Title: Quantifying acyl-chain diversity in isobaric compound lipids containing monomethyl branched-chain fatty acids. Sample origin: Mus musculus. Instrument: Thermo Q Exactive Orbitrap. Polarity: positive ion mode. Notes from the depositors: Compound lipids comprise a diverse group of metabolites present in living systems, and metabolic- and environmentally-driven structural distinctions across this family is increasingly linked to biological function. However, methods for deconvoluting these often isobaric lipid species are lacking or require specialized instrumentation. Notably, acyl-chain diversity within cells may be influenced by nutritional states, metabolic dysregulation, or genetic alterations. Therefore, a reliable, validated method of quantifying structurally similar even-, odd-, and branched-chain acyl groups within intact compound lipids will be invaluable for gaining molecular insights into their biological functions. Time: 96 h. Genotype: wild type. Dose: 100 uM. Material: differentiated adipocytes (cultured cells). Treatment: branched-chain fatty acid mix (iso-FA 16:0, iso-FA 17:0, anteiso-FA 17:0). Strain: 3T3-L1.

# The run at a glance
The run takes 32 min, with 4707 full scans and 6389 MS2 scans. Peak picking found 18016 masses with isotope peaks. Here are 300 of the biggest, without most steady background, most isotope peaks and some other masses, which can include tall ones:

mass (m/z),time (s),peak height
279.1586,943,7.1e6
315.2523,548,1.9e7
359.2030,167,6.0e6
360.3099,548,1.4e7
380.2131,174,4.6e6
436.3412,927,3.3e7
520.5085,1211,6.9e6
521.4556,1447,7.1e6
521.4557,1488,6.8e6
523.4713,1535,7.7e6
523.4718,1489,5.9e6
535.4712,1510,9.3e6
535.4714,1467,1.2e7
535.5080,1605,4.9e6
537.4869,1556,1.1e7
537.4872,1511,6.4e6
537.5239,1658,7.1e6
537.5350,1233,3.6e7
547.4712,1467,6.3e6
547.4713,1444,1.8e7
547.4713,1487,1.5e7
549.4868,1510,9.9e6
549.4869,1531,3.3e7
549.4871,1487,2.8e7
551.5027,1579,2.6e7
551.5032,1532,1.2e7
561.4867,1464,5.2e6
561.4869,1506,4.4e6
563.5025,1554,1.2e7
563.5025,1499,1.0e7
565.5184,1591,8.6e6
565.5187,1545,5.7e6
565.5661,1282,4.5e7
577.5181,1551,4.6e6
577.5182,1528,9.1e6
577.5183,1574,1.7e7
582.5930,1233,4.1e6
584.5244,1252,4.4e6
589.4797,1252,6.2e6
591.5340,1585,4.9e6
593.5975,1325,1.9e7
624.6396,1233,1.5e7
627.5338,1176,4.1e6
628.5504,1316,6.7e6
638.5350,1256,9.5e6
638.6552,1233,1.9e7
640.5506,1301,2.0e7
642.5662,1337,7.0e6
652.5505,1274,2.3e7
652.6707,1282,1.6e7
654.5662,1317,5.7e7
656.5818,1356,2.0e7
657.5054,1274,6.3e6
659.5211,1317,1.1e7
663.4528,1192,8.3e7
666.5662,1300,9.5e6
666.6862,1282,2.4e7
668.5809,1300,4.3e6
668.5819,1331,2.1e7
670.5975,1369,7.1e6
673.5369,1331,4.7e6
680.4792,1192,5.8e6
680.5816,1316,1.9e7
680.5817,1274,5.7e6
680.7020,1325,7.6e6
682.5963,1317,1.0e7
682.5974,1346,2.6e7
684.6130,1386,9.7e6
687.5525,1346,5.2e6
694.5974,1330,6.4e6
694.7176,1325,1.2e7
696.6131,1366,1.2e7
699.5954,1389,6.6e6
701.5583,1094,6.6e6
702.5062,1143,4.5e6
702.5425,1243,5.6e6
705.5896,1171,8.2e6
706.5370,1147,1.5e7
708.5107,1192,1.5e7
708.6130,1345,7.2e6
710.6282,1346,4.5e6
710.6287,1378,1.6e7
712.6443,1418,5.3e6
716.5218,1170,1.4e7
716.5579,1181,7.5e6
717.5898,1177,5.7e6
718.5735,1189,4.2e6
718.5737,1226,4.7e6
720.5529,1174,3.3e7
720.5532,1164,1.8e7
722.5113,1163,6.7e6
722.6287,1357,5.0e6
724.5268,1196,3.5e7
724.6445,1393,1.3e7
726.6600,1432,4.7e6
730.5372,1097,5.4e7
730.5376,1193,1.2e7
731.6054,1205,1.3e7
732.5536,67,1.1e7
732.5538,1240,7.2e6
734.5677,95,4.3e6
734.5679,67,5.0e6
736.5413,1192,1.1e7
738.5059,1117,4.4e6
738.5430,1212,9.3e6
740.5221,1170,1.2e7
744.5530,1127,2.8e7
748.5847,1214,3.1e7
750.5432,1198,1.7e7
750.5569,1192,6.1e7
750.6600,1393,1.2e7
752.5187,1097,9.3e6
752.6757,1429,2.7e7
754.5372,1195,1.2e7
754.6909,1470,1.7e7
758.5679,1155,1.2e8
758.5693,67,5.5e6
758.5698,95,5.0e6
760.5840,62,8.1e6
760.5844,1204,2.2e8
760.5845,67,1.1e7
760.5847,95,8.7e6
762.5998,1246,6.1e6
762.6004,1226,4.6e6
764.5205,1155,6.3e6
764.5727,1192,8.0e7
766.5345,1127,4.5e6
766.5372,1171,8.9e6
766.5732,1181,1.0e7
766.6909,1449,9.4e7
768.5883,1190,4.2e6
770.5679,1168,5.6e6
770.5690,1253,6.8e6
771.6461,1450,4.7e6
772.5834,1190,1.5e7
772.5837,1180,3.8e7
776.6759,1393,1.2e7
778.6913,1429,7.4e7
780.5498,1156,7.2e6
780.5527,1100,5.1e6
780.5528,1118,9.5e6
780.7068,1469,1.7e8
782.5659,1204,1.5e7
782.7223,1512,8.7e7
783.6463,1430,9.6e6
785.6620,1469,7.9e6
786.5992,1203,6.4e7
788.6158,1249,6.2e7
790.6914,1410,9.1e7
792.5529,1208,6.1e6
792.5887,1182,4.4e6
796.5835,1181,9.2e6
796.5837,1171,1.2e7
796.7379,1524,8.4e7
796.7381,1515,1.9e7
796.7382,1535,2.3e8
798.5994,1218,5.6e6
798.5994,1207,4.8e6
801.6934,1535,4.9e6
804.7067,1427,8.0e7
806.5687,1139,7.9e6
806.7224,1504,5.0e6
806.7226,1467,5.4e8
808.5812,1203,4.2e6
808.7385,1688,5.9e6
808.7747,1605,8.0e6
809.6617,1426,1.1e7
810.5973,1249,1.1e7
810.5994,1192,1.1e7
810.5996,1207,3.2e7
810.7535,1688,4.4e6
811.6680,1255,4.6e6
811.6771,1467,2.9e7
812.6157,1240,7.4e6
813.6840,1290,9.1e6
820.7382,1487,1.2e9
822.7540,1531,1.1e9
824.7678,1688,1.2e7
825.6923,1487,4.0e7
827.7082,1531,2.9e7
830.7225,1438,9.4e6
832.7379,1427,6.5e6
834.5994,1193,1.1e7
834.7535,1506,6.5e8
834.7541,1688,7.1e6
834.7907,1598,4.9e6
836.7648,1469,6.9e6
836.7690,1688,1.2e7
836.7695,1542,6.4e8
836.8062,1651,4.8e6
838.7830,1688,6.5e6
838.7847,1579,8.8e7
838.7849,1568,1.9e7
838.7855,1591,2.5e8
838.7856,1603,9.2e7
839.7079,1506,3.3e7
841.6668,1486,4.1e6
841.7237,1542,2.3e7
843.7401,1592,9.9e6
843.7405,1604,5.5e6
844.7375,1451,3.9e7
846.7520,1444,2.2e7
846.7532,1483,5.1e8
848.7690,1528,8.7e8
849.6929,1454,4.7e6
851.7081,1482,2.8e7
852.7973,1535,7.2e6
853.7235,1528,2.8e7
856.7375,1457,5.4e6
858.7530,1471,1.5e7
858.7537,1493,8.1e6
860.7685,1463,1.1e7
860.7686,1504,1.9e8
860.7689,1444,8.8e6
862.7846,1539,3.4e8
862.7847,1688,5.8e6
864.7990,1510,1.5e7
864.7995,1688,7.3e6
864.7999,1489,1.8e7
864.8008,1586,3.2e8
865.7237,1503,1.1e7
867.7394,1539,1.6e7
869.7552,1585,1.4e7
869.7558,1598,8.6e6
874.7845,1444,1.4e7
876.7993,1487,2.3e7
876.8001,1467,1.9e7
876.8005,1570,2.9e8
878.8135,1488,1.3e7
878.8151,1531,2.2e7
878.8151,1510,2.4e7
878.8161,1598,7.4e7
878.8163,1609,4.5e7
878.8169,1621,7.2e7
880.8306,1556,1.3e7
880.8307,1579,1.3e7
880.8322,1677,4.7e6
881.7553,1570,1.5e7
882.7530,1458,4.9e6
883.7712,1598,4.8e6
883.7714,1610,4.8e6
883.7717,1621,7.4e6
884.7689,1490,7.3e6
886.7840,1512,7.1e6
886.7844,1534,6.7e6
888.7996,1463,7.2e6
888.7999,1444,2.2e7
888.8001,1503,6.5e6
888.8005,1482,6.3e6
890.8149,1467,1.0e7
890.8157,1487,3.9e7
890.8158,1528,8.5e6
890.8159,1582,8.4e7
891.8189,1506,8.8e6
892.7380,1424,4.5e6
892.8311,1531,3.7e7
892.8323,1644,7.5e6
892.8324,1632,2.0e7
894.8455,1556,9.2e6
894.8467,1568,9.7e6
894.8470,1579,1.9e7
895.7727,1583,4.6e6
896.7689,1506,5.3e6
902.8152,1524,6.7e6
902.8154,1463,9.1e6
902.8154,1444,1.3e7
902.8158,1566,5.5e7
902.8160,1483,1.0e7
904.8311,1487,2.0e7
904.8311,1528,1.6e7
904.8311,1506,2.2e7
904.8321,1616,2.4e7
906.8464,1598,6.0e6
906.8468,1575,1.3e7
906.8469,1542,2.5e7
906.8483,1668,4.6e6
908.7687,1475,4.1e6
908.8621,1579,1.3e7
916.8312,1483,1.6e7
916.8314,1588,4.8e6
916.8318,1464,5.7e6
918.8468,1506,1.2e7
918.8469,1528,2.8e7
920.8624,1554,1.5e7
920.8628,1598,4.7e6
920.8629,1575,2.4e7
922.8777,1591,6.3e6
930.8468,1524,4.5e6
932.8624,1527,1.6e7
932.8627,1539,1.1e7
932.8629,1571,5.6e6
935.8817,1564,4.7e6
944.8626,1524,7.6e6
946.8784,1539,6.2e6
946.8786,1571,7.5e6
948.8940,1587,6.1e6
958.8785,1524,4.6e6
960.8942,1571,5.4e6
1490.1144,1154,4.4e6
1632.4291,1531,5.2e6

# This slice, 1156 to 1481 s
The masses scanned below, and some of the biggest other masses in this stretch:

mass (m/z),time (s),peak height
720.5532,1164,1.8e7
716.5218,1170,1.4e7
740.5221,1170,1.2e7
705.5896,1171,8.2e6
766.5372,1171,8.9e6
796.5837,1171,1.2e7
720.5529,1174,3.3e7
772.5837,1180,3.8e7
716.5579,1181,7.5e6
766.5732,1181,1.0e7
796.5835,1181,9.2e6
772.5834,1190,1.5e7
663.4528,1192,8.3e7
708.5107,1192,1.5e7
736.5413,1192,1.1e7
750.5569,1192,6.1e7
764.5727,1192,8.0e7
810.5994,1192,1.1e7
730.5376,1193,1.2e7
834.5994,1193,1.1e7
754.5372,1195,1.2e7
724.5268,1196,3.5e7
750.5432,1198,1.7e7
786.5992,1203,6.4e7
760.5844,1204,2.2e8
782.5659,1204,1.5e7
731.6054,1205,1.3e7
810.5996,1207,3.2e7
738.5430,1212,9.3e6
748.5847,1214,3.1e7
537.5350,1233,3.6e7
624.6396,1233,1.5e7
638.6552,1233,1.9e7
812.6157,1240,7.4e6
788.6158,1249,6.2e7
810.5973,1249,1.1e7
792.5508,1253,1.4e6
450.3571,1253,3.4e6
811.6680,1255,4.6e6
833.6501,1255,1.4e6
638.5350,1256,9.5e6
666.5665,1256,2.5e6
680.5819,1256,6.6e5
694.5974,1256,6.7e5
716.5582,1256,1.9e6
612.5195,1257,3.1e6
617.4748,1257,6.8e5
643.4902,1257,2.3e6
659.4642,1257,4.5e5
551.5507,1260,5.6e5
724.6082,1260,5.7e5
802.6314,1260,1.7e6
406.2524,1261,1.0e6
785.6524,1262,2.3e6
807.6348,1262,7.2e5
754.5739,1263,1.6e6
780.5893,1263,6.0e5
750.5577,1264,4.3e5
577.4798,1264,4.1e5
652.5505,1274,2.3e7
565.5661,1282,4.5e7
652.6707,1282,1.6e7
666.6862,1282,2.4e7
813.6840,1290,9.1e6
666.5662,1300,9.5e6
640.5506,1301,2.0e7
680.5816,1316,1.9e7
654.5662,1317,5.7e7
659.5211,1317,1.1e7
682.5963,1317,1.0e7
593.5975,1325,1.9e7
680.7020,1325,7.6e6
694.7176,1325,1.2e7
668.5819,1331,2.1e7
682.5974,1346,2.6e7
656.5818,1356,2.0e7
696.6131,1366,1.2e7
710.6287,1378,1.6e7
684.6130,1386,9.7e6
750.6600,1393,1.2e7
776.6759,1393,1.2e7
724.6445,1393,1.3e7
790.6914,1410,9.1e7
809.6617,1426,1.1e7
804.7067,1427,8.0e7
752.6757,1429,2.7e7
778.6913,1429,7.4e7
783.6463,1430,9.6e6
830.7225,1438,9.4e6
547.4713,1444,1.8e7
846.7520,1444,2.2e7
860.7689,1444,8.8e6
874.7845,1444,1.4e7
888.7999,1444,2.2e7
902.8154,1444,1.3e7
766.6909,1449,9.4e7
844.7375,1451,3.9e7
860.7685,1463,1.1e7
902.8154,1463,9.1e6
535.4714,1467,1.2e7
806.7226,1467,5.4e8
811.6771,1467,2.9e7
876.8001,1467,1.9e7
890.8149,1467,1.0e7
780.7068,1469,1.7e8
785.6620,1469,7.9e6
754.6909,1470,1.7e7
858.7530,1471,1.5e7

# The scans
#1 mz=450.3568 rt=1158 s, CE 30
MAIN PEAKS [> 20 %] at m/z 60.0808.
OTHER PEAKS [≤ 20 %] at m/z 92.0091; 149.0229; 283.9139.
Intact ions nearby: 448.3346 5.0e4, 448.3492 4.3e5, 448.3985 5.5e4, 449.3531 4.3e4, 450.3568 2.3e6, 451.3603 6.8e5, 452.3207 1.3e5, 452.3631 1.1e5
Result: The ion is C27H48NO4+.
Annotated peaks:
149.0229 C8H5O3+
60.0808 C3H10N+

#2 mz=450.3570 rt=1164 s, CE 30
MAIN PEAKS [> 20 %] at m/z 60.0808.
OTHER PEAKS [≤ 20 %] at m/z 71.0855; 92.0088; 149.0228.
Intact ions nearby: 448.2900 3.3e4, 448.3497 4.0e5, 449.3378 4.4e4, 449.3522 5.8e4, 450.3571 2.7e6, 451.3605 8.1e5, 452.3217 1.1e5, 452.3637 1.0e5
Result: Tentative composition C27H48NO4+. A better scan would help confirm this.
Annotated peaks:
149.0228 C8H5O3+
60.0808 C3H10N+

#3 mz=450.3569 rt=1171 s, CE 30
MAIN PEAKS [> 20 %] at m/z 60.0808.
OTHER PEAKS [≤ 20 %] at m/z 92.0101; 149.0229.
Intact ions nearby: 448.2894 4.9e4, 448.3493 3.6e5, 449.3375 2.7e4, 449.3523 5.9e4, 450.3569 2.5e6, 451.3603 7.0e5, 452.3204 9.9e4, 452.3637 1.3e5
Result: The ion is C27H48NO4+. A better scan would help confirm this.
Annotated peaks:
149.0229 C8H5O3+
60.0808 C3H10N+

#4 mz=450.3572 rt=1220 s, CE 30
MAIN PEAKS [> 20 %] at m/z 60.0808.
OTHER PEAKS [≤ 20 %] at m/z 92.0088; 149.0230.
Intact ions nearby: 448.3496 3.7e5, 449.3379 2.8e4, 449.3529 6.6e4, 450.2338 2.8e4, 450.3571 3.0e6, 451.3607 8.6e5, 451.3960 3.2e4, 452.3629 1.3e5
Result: The ion is C27H48NO4+. A better scan would help confirm this.
Annotated peaks:
149.0230 C8H5O3+
60.0808 C3H10N+

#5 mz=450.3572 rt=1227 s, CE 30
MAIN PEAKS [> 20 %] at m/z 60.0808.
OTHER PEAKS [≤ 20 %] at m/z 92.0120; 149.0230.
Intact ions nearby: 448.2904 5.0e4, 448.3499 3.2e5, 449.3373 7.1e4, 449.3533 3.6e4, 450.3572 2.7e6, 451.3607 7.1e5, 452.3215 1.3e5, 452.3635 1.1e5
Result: The ion is C27H48NO4+.
Annotated peaks:
149.0230 C8H5O3+
60.0808 C3H10N+

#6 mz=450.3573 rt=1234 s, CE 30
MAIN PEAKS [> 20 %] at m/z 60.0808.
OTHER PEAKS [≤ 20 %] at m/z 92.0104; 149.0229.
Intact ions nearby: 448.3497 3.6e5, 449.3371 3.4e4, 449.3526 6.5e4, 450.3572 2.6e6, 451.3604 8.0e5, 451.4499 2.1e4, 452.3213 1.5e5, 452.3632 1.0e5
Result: The ion is C27H48NO4+.
Annotated peaks:
149.0229 C8H5O3+
60.0808 C3H10N+

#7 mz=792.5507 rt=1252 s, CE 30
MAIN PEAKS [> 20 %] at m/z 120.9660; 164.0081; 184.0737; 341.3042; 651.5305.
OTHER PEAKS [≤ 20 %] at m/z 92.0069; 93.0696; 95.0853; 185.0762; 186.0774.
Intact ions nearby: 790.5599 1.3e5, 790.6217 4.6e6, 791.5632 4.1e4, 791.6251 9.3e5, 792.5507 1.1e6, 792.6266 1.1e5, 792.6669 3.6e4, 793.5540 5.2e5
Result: The ion is C43H80NNaO8P+. Likely class: Glycerophospholipids.
Annotated peaks:
651.5305 C41H72NaO4+
341.3042 C21H41O3+
164.0081 C2H8NNaO4P+
95.0853 C7H11+
93.0696 C7H9+

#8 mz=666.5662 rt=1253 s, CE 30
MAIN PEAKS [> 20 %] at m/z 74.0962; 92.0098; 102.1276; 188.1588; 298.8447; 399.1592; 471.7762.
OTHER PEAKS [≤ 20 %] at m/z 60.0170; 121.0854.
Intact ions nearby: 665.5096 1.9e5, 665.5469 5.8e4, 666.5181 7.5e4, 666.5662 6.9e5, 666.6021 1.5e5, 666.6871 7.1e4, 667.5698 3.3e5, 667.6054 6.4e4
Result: Formula candidates: C40H76NO6+, score 0.76. Under C40H76NO6+: fragments: 121.0854 C5H13O3+, 102.1276 C6H16N+, 74.0962 C4H12N+. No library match.

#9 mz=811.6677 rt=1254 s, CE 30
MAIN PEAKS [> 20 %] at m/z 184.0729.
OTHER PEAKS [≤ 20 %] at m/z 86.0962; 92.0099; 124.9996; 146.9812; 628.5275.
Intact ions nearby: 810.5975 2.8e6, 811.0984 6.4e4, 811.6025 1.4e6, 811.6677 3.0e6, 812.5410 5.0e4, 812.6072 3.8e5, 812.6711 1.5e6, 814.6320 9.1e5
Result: Likely the lipid SM 42:3;O2 (C47H91N2O6P, [M+H]+).
Annotated peaks:
184.0729 C5H15NO4P+
86.0962 C5H12N+

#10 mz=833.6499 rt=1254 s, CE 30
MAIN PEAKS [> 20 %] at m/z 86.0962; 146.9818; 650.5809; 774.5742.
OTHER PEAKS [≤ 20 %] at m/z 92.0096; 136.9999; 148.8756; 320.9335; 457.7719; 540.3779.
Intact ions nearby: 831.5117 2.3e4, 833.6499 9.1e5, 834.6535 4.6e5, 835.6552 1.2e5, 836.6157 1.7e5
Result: Elutes with scan 9, and together they fit one molecule, C47H91N2O6P, as [M+H]+ there and [M+Na]+ here. So this ion is probably C47H91N2NaO6P+.

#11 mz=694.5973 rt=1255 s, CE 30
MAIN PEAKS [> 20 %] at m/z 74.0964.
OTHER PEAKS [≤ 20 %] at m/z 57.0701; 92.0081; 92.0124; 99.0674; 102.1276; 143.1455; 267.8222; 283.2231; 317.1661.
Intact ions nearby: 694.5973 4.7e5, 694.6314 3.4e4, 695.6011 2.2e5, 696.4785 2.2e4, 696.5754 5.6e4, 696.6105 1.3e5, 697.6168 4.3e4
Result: By mass alone: 102.1276 C6H16N+, 74.0964 C4H12N+, 57.0701 C4H9+. Formula candidates: C42H80NO6+, score 0.85. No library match.

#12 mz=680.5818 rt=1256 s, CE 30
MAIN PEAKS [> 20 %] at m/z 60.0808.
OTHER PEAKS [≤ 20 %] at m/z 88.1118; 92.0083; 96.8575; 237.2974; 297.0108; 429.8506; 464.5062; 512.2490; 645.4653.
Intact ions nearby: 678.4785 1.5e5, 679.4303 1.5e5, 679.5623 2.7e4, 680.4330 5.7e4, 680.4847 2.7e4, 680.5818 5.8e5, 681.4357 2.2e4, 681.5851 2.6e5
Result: By mass alone: 88.1118 C5H14N+, 60.0808 C3H10N+. Formula candidates: C41H78NO6+, score 0.26. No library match.

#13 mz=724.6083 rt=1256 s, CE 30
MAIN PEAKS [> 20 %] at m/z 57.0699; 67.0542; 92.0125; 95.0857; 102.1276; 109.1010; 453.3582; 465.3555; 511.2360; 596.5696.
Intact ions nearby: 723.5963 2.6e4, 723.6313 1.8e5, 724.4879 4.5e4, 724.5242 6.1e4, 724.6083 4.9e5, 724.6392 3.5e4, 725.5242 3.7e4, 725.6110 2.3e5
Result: Tentative composition C43H82NO7+.
Annotated peaks:
465.3555 C28H49O5+
109.1010 C8H13+
102.1276 C6H16N+
95.0857 C7H11+
67.0542 C5H7+
57.0699 C4H9+

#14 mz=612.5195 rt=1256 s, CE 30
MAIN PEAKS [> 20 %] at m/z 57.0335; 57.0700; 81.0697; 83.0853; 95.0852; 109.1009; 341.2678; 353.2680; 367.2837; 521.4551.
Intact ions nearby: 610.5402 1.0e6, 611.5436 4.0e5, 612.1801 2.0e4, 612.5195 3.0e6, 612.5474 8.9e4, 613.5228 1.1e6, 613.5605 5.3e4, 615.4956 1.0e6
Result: Tentative composition C36H70NO6+.
Annotated peaks:
521.4551 C33H61O4+
367.2837 C22H39O4+
353.2680 C21H37O4+
341.2678 C20H37O4+
109.1009 C8H13+
95.0852 C7H11+
83.0853 C6H11+
81.0697 C6H9+
57.0700 C4H9+
57.0335 C3H5O+

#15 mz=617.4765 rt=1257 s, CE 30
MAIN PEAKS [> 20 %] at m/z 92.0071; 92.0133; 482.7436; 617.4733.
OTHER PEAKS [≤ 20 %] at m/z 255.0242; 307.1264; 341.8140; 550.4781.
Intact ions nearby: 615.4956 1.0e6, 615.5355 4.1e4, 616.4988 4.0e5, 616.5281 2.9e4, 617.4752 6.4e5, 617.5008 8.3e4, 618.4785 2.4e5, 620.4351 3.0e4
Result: Tentative composition C36H66NaO6+. Another ion of the same compound would help confirm this.

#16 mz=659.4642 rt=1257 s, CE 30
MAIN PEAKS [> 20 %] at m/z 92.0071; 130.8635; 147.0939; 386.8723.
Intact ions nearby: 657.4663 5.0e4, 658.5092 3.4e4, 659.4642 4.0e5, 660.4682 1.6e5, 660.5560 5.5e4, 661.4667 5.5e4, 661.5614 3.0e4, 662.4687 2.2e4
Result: The ion is C38H68KO6+. Another ion of the same compound would help confirm this. Much of the strong signal is not assigned to this ion.

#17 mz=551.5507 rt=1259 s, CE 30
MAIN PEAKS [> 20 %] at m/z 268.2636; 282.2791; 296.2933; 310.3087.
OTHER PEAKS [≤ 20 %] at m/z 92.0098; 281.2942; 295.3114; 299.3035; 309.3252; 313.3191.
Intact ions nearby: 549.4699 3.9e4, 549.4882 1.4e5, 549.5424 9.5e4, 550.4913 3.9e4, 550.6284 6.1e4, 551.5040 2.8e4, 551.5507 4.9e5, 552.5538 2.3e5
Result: Tentatively N-[2-(hexadecanoylamino)ethyl]heptadecanamide, CCCCCCCCCCCCCCCCC(=O)NCCNC(=O)CCCCCCCCCCCCCCC or a related isomer (C35H70N2O2, [M+H]+).
Annotated peaks:
309.3252 C20H41N2+
296.2933 C19H38NO+
282.2791 C18H36NO+
281.2942 C18H37N2+
268.2636 C17H34NO+

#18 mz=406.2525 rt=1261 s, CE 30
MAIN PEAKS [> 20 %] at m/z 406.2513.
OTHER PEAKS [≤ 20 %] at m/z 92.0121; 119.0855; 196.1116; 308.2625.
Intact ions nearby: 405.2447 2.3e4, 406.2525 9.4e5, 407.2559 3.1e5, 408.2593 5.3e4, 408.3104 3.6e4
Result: Tentative composition C30H32N+. Likely class: Benzene and substituted derivatives.
Annotated peaks:
406.2513 precursor
196.1116 C14H14N+
119.0855 C9H11+

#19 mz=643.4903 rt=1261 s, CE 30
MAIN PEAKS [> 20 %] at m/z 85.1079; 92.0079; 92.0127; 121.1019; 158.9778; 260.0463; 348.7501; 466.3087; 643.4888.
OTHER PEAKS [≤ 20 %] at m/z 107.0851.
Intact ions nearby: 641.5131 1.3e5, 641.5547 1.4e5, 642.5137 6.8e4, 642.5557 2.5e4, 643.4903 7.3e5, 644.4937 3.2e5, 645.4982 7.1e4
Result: Comes out with scan 16, and the two masses fit one molecule, C38H68O6, as [M+K]+ there and [M+Na]+ here. So this ion is probably C38H68NaO6+.

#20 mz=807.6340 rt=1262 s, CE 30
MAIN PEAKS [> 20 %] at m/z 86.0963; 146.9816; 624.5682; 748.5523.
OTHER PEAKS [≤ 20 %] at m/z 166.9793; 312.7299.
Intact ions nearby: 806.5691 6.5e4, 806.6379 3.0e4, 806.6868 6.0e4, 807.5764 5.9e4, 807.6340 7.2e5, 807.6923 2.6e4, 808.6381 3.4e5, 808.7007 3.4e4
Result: A weak lead: SM 40:2;O2, C45H89N2O6P, [M+Na]+.
Annotated peaks:
146.9816 C2H5NaO4P+
86.0963 C5H12N+

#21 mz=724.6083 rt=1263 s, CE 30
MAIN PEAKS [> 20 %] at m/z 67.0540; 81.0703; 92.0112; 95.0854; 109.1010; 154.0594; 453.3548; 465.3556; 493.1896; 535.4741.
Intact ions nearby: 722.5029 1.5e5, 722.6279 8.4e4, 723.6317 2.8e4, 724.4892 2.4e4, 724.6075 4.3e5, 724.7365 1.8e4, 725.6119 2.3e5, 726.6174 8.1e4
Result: Tentative composition C43H82NO7+.
Annotated peaks:
465.3556 C28H49O5+
109.1010 C8H13+
95.0854 C7H11+
81.0703 C6H9+
67.0540 C5H7+

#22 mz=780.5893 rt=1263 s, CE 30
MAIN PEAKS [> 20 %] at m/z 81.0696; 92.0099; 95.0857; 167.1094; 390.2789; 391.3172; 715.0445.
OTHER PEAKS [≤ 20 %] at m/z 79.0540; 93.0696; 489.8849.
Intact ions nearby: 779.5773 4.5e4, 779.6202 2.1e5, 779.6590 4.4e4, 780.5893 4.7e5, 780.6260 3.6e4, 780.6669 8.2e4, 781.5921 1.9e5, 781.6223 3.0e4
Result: Tentative composition C45H83NO7P+.

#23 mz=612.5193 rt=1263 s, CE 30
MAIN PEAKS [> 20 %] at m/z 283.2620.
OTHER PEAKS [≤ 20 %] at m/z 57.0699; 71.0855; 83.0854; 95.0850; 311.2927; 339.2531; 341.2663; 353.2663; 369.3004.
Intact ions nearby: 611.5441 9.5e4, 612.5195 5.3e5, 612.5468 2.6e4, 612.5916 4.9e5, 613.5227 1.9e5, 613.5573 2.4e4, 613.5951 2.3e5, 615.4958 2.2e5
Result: Tentative composition C36H70NO6+.
Annotated peaks:
339.2531 C20H35O4+
283.2620 C18H35O2+
95.0850 C7H11+
83.0854 C6H11+
71.0855 C5H11+
57.0699 C4H9+

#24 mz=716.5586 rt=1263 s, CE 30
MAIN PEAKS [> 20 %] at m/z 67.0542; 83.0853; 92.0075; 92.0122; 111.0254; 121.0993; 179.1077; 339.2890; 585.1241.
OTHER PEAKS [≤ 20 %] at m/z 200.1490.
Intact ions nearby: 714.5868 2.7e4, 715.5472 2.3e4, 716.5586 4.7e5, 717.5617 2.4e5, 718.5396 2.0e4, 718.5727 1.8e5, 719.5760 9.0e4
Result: Tentative composition C40H79NO7P+. Likely class: Glycerophospholipids.
Annotated peaks:
339.2890 C21H39O3+
83.0853 C6H11+
67.0542 C5H7+

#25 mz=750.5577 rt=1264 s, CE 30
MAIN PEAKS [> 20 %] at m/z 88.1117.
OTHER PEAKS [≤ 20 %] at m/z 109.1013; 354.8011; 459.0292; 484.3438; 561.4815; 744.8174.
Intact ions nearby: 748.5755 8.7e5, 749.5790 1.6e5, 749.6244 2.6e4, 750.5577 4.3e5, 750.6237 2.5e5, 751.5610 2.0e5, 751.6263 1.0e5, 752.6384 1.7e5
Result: By mass alone: 109.1013 C8H13+, 88.1117 C5H14N+. No formula scored well. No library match.

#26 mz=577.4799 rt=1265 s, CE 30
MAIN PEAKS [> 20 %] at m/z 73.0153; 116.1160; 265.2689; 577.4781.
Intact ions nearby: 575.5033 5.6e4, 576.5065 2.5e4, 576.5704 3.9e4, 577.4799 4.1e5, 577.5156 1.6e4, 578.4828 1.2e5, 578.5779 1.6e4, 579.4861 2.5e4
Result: The ion is C34H66NaO5+. Another ion of the same compound would help confirm this.

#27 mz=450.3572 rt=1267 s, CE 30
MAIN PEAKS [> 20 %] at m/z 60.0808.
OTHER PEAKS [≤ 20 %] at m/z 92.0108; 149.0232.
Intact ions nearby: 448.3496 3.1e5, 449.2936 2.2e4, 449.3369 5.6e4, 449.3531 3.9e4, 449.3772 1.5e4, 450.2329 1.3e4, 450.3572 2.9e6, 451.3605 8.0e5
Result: The ion is C27H48NO4+.
Annotated peaks:
149.0232 C8H5O3+
60.0808 C3H10N+

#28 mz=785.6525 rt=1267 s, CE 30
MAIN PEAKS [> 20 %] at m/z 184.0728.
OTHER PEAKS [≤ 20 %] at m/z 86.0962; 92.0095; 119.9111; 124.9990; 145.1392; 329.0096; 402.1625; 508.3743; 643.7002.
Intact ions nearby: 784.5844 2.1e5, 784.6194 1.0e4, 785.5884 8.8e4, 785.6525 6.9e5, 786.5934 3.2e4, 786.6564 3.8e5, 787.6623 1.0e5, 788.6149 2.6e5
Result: Appears at about the same time as scan 20, and together they fit one molecule, C45H89N2O6P, as [M+Na]+ there and [M+H]+ here. [M+H]+ of SM 40:2;O2, C45H89N2O6P (rule-based lipid annotation). Only the total of carbons and double bonds is known.
Annotated peaks:
184.0728 C5H15NO4P+
86.0962 C5H12N+

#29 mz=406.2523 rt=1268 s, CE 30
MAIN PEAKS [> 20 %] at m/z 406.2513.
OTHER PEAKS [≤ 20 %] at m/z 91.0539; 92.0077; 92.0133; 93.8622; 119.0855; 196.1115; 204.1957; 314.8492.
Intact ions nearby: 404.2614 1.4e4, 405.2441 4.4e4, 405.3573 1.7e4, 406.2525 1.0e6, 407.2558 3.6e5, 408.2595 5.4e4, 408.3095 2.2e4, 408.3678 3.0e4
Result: Tentative composition C30H32N+. A better scan would help confirm this.

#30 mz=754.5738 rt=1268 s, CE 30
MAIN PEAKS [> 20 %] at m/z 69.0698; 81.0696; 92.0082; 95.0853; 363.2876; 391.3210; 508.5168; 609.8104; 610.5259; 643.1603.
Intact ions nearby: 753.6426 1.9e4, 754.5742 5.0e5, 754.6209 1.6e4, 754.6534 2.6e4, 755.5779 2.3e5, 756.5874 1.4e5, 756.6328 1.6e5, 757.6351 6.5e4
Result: Tentative composition C43H81NO7P+.

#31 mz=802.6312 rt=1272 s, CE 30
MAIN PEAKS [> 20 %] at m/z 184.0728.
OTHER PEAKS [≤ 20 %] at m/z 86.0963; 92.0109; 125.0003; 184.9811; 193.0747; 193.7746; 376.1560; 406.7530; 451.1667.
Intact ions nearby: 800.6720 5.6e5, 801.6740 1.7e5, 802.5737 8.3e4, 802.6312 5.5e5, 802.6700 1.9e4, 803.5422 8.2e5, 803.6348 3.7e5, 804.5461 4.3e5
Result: [M+H]+ of PC 37:1, C45H88NO8P (rule-based lipid annotation). Only the total of carbons and double bonds is known.
Annotated peaks:
184.0728 C5H15NO4P+
125.0003 C2H6O4P+
86.0963 C5H12N+

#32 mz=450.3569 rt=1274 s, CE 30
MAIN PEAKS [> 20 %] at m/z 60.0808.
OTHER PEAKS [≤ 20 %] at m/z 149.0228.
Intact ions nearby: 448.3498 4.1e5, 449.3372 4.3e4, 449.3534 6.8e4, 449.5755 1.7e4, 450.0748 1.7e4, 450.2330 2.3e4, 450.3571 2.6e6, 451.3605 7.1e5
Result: Tentative composition C27H48NO4+.
Annotated peaks:
149.0228 C8H5O3+
60.0808 C3H10N+

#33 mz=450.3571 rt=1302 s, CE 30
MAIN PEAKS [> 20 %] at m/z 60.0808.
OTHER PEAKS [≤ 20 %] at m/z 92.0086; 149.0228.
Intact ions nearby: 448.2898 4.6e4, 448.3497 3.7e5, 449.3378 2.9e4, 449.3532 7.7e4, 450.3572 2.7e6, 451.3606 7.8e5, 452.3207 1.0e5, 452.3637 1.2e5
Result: The ion is C27H48NO4+.
Annotated peaks:
149.0228 C8H5O3+
60.0808 C3H10N+

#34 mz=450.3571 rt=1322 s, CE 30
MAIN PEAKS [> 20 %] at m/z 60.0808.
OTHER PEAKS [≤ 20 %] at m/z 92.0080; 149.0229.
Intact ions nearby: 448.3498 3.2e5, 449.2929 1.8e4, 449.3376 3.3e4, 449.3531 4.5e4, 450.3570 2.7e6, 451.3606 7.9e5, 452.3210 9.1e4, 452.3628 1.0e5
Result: The ion is C27H48NO4+.
Annotated peaks:
149.0229 C8H5O3+
60.0808 C3H10N+

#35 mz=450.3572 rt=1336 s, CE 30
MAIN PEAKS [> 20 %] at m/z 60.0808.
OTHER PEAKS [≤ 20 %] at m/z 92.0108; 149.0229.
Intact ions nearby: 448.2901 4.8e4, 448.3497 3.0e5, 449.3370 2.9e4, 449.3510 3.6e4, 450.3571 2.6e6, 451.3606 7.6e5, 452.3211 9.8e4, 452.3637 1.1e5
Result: The ion is C27H48NO4+.
Annotated peaks:
149.0229 C8H5O3+
60.0808 C3H10N+

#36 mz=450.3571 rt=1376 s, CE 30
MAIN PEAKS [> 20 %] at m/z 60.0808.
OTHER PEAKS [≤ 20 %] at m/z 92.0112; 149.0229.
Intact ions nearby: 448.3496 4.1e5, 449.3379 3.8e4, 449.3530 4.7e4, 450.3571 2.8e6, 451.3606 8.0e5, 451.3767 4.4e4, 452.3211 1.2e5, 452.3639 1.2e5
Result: The ion is C27H48NO4+.
Annotated peaks:
149.0229 C8H5O3+
60.0808 C3H10N+

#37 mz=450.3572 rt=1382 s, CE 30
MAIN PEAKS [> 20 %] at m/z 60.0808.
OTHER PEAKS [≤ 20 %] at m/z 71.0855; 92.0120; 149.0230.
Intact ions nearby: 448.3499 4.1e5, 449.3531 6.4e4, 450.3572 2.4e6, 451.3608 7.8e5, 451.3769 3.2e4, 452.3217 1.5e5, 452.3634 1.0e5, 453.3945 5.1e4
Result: The ion is C27H48NO4+.
Annotated peaks:
149.0230 C8H5O3+
60.0808 C3H10N+

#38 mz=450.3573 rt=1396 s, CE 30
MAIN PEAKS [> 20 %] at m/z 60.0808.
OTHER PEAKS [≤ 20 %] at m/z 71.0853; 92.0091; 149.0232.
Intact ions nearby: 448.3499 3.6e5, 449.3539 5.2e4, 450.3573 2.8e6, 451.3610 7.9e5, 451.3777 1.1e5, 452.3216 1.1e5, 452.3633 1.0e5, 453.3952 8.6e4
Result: The ion is C27H48NO4+. A better scan would help confirm this.
Annotated peaks:
149.0232 C8H5O3+
60.0808 C3H10N+

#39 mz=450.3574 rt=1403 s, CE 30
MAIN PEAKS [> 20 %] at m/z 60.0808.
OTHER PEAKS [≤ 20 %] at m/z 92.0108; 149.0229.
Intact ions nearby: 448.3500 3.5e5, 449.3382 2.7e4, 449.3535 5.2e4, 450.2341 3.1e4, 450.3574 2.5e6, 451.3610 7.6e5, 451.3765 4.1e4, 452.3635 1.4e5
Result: The ion is C27H48NO4+.
Annotated peaks:
149.0229 C8H5O3+
60.0808 C3H10N+

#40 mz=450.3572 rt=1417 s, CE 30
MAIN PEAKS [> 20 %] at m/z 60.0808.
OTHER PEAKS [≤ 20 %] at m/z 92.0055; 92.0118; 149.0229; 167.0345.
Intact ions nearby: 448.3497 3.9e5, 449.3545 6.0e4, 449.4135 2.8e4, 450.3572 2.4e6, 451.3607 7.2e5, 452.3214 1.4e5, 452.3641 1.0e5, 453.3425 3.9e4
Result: The ion is C27H48NO4+.
Annotated peaks:
149.0229 C8H5O3+
60.0808 C3H10N+

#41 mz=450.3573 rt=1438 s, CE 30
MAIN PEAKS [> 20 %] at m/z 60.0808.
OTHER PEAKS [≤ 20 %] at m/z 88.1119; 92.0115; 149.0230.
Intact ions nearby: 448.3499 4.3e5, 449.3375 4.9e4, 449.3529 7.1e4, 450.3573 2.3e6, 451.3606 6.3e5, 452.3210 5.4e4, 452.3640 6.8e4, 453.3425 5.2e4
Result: The ion is C27H48NO4+. A better scan would help confirm this.
Annotated peaks:
149.0230 C8H5O3+
60.0808 C3H10N+

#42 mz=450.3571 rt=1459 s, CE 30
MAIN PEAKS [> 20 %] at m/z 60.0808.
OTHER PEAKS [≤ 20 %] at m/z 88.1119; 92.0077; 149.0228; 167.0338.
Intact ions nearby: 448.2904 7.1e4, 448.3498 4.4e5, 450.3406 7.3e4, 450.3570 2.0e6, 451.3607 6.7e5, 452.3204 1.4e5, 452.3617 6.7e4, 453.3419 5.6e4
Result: The ion is C27H48NO4+.
Annotated peaks:
149.0228 C8H5O3+
60.0808 C3H10N+

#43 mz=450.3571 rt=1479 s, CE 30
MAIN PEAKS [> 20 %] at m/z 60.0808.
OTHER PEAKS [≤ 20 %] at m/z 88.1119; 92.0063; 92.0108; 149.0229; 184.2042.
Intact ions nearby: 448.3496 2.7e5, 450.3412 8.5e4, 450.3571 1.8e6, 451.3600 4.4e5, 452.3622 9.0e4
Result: The ion is C27H48NO4+. A better scan would help confirm this.
Annotated peaks:
149.0229 C8H5O3+
60.0808 C3H10N+

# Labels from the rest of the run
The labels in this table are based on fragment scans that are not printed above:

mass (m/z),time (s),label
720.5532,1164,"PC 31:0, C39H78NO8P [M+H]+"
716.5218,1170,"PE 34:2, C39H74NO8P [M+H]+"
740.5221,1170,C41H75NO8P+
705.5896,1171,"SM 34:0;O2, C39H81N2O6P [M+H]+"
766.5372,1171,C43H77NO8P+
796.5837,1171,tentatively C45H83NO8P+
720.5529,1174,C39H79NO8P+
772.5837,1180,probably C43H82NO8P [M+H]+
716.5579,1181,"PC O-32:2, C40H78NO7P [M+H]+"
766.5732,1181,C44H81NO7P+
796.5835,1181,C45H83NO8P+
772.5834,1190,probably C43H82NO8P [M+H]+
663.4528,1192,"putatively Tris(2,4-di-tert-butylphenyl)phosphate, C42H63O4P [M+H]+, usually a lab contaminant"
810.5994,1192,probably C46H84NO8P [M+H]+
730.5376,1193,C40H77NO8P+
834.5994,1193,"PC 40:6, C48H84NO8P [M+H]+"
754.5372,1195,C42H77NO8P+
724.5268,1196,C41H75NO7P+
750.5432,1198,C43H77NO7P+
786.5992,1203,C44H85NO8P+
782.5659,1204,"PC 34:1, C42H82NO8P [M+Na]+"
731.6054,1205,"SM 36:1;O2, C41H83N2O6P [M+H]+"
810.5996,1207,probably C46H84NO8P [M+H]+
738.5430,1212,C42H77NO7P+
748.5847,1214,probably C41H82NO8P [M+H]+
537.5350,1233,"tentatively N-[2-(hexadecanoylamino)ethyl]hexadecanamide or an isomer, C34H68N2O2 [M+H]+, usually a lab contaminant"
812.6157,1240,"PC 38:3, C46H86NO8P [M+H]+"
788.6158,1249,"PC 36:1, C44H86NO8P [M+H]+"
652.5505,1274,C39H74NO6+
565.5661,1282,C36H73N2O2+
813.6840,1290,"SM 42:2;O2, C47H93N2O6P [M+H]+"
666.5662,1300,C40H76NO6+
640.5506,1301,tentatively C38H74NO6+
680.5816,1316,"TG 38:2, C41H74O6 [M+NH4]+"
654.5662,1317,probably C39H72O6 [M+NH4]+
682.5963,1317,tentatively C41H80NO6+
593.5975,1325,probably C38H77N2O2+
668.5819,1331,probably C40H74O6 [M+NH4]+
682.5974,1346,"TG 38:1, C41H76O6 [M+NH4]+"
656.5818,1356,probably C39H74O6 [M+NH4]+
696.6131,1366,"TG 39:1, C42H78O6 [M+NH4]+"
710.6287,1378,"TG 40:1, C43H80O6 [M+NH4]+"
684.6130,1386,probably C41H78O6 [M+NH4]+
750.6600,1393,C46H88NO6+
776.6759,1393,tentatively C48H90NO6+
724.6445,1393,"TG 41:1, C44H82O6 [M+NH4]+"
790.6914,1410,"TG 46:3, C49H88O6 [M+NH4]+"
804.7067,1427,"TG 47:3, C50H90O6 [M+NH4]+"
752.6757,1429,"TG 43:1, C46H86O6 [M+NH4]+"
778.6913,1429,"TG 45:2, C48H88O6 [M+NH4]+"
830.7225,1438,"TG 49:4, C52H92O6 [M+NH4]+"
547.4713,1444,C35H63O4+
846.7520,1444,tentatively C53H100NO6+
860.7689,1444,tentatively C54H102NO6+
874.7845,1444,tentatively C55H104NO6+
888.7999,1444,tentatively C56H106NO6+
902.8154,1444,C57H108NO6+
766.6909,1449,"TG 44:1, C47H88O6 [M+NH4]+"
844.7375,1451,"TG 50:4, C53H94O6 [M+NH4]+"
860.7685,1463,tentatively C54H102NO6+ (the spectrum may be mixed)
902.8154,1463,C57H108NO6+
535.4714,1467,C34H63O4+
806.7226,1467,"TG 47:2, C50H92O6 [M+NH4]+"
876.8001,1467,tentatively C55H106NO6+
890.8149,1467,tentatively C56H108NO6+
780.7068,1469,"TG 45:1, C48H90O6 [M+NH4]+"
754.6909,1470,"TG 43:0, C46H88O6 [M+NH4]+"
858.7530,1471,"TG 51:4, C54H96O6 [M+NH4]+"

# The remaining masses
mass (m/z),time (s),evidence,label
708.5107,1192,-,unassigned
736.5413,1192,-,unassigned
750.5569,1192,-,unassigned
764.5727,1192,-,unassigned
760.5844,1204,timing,probably [M+H]+ of the molecule that gives 782.5659 (PC 34:1)
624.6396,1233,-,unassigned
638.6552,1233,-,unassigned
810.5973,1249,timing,probably [M+Na]+ of the molecule that gives 788.6158 (PC 36:1)
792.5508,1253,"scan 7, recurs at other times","C43H80NNaO8P+ (perhaps background, or a peak's tail)"
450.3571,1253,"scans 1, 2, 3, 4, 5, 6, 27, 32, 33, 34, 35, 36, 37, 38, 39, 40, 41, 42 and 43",C27H48NO4+
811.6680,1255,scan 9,"likely SM 42:3;O2, C47H91N2O6P [M+H]+"
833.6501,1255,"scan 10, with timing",probably [M+Na]+ of the molecule that gives 811.6680 (likely SM 42:3;O2)
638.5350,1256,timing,probably [M+NH4]+ of the molecule that gives 643.4902 (C38H68O6)
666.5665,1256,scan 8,unassigned
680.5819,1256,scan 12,unassigned
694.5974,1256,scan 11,unassigned
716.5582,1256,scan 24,tentatively C40H79NO7P+
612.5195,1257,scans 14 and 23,tentatively C36H70NO6+
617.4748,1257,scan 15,tentatively C36H66NaO6+
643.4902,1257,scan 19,"probably C38H68NaO6+, which with 638.5350 and 659.4642 fits [M+Na]+ of C38H68O6"
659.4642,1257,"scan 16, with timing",probably [M+K]+ of the molecule that gives 643.4902 (C38H68O6)
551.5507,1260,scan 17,"tentatively N-[2-(hexadecanoylamino)ethyl]heptadecanamide or an isomer, C35H70N2O2 [M+H]+, usually a lab contaminant"
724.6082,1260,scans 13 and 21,tentatively C43H82NO7+
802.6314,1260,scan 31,"PC 37:1, C45H88NO8P [M+H]+"
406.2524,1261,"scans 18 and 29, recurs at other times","tentatively C30H32N+ (perhaps background, or a peak's tail)"
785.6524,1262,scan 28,"SM 40:2;O2, C45H89N2O6P [M+H]+"
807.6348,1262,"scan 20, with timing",probably [M+Na]+ of the molecule that gives 785.6524 (SM 40:2;O2)
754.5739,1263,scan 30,tentatively C43H81NO7P+
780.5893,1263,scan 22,tentatively C45H83NO7P+
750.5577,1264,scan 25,unassigned
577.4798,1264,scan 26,probably C34H66NaO5+
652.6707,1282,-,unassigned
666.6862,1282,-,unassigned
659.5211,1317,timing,probably [M+Na]+ of the molecule that gives 654.5662 (C39H72O6)
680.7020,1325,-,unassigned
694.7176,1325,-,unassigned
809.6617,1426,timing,probably [M+Na]+ of the molecule that gives 804.7067 (TG 47:3)
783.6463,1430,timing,probably [M+Na]+ of the molecule that gives 778.6913 (TG 45:2)
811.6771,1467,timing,probably [M+Na]+ of the molecule that gives 806.7226 (TG 47:2)
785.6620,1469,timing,probably [M+Na]+ of the molecule that gives 780.7068 (TG 45:1)

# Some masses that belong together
- At 1204 s, 2 masses probably come from one molecule, PC 34:1 (C42H82NO8P): 782.5659 [M+Na]+ and 760.5844 [M+H]+.
- At 1249 s, 2 masses probably come from one molecule, PC 36:1 (C44H86NO8P): 788.6158 [M+H]+ and 810.5973 [M+Na]+.
- At 1255 s, 2 masses probably come from one molecule, likely SM 42:3;O2 (C47H91N2O6P): 811.6680 [M+H]+ and 833.6501 [M+Na]+.
- At 1257 s, 3 masses probably come from one molecule, C38H68O6: 643.4902 [M+Na]+, 638.5350 [M+NH4]+ and 659.4642 [M+K]+.
- At 1262 s, 2 masses probably come from one molecule, SM 40:2;O2 (C45H89N2O6P): 785.6524 [M+H]+ and 807.6348 [M+Na]+.
- At 1317 s, 2 masses probably come from one molecule, C39H72O6: 654.5662 [M+NH4]+ and 659.5211 [M+Na]+.
- At 1427 s, 2 masses probably come from one molecule, TG 47:3 (C50H90O6): 804.7067 [M+NH4]+ and 809.6617 [M+Na]+.
- At 1429 s, 2 masses probably come from one molecule, TG 45:2 (C48H88O6): 778.6913 [M+NH4]+ and 783.6463 [M+Na]+.
- At 1467 s, 2 masses probably come from one molecule, TG 47:2 (C50H92O6): 806.7226 [M+NH4]+ and 811.6771 [M+Na]+.
- At 1469 s, 2 masses probably come from one molecule, TG 45:1 (C48H90O6): 780.7068 [M+NH4]+ and 785.6620 [M+Na]+.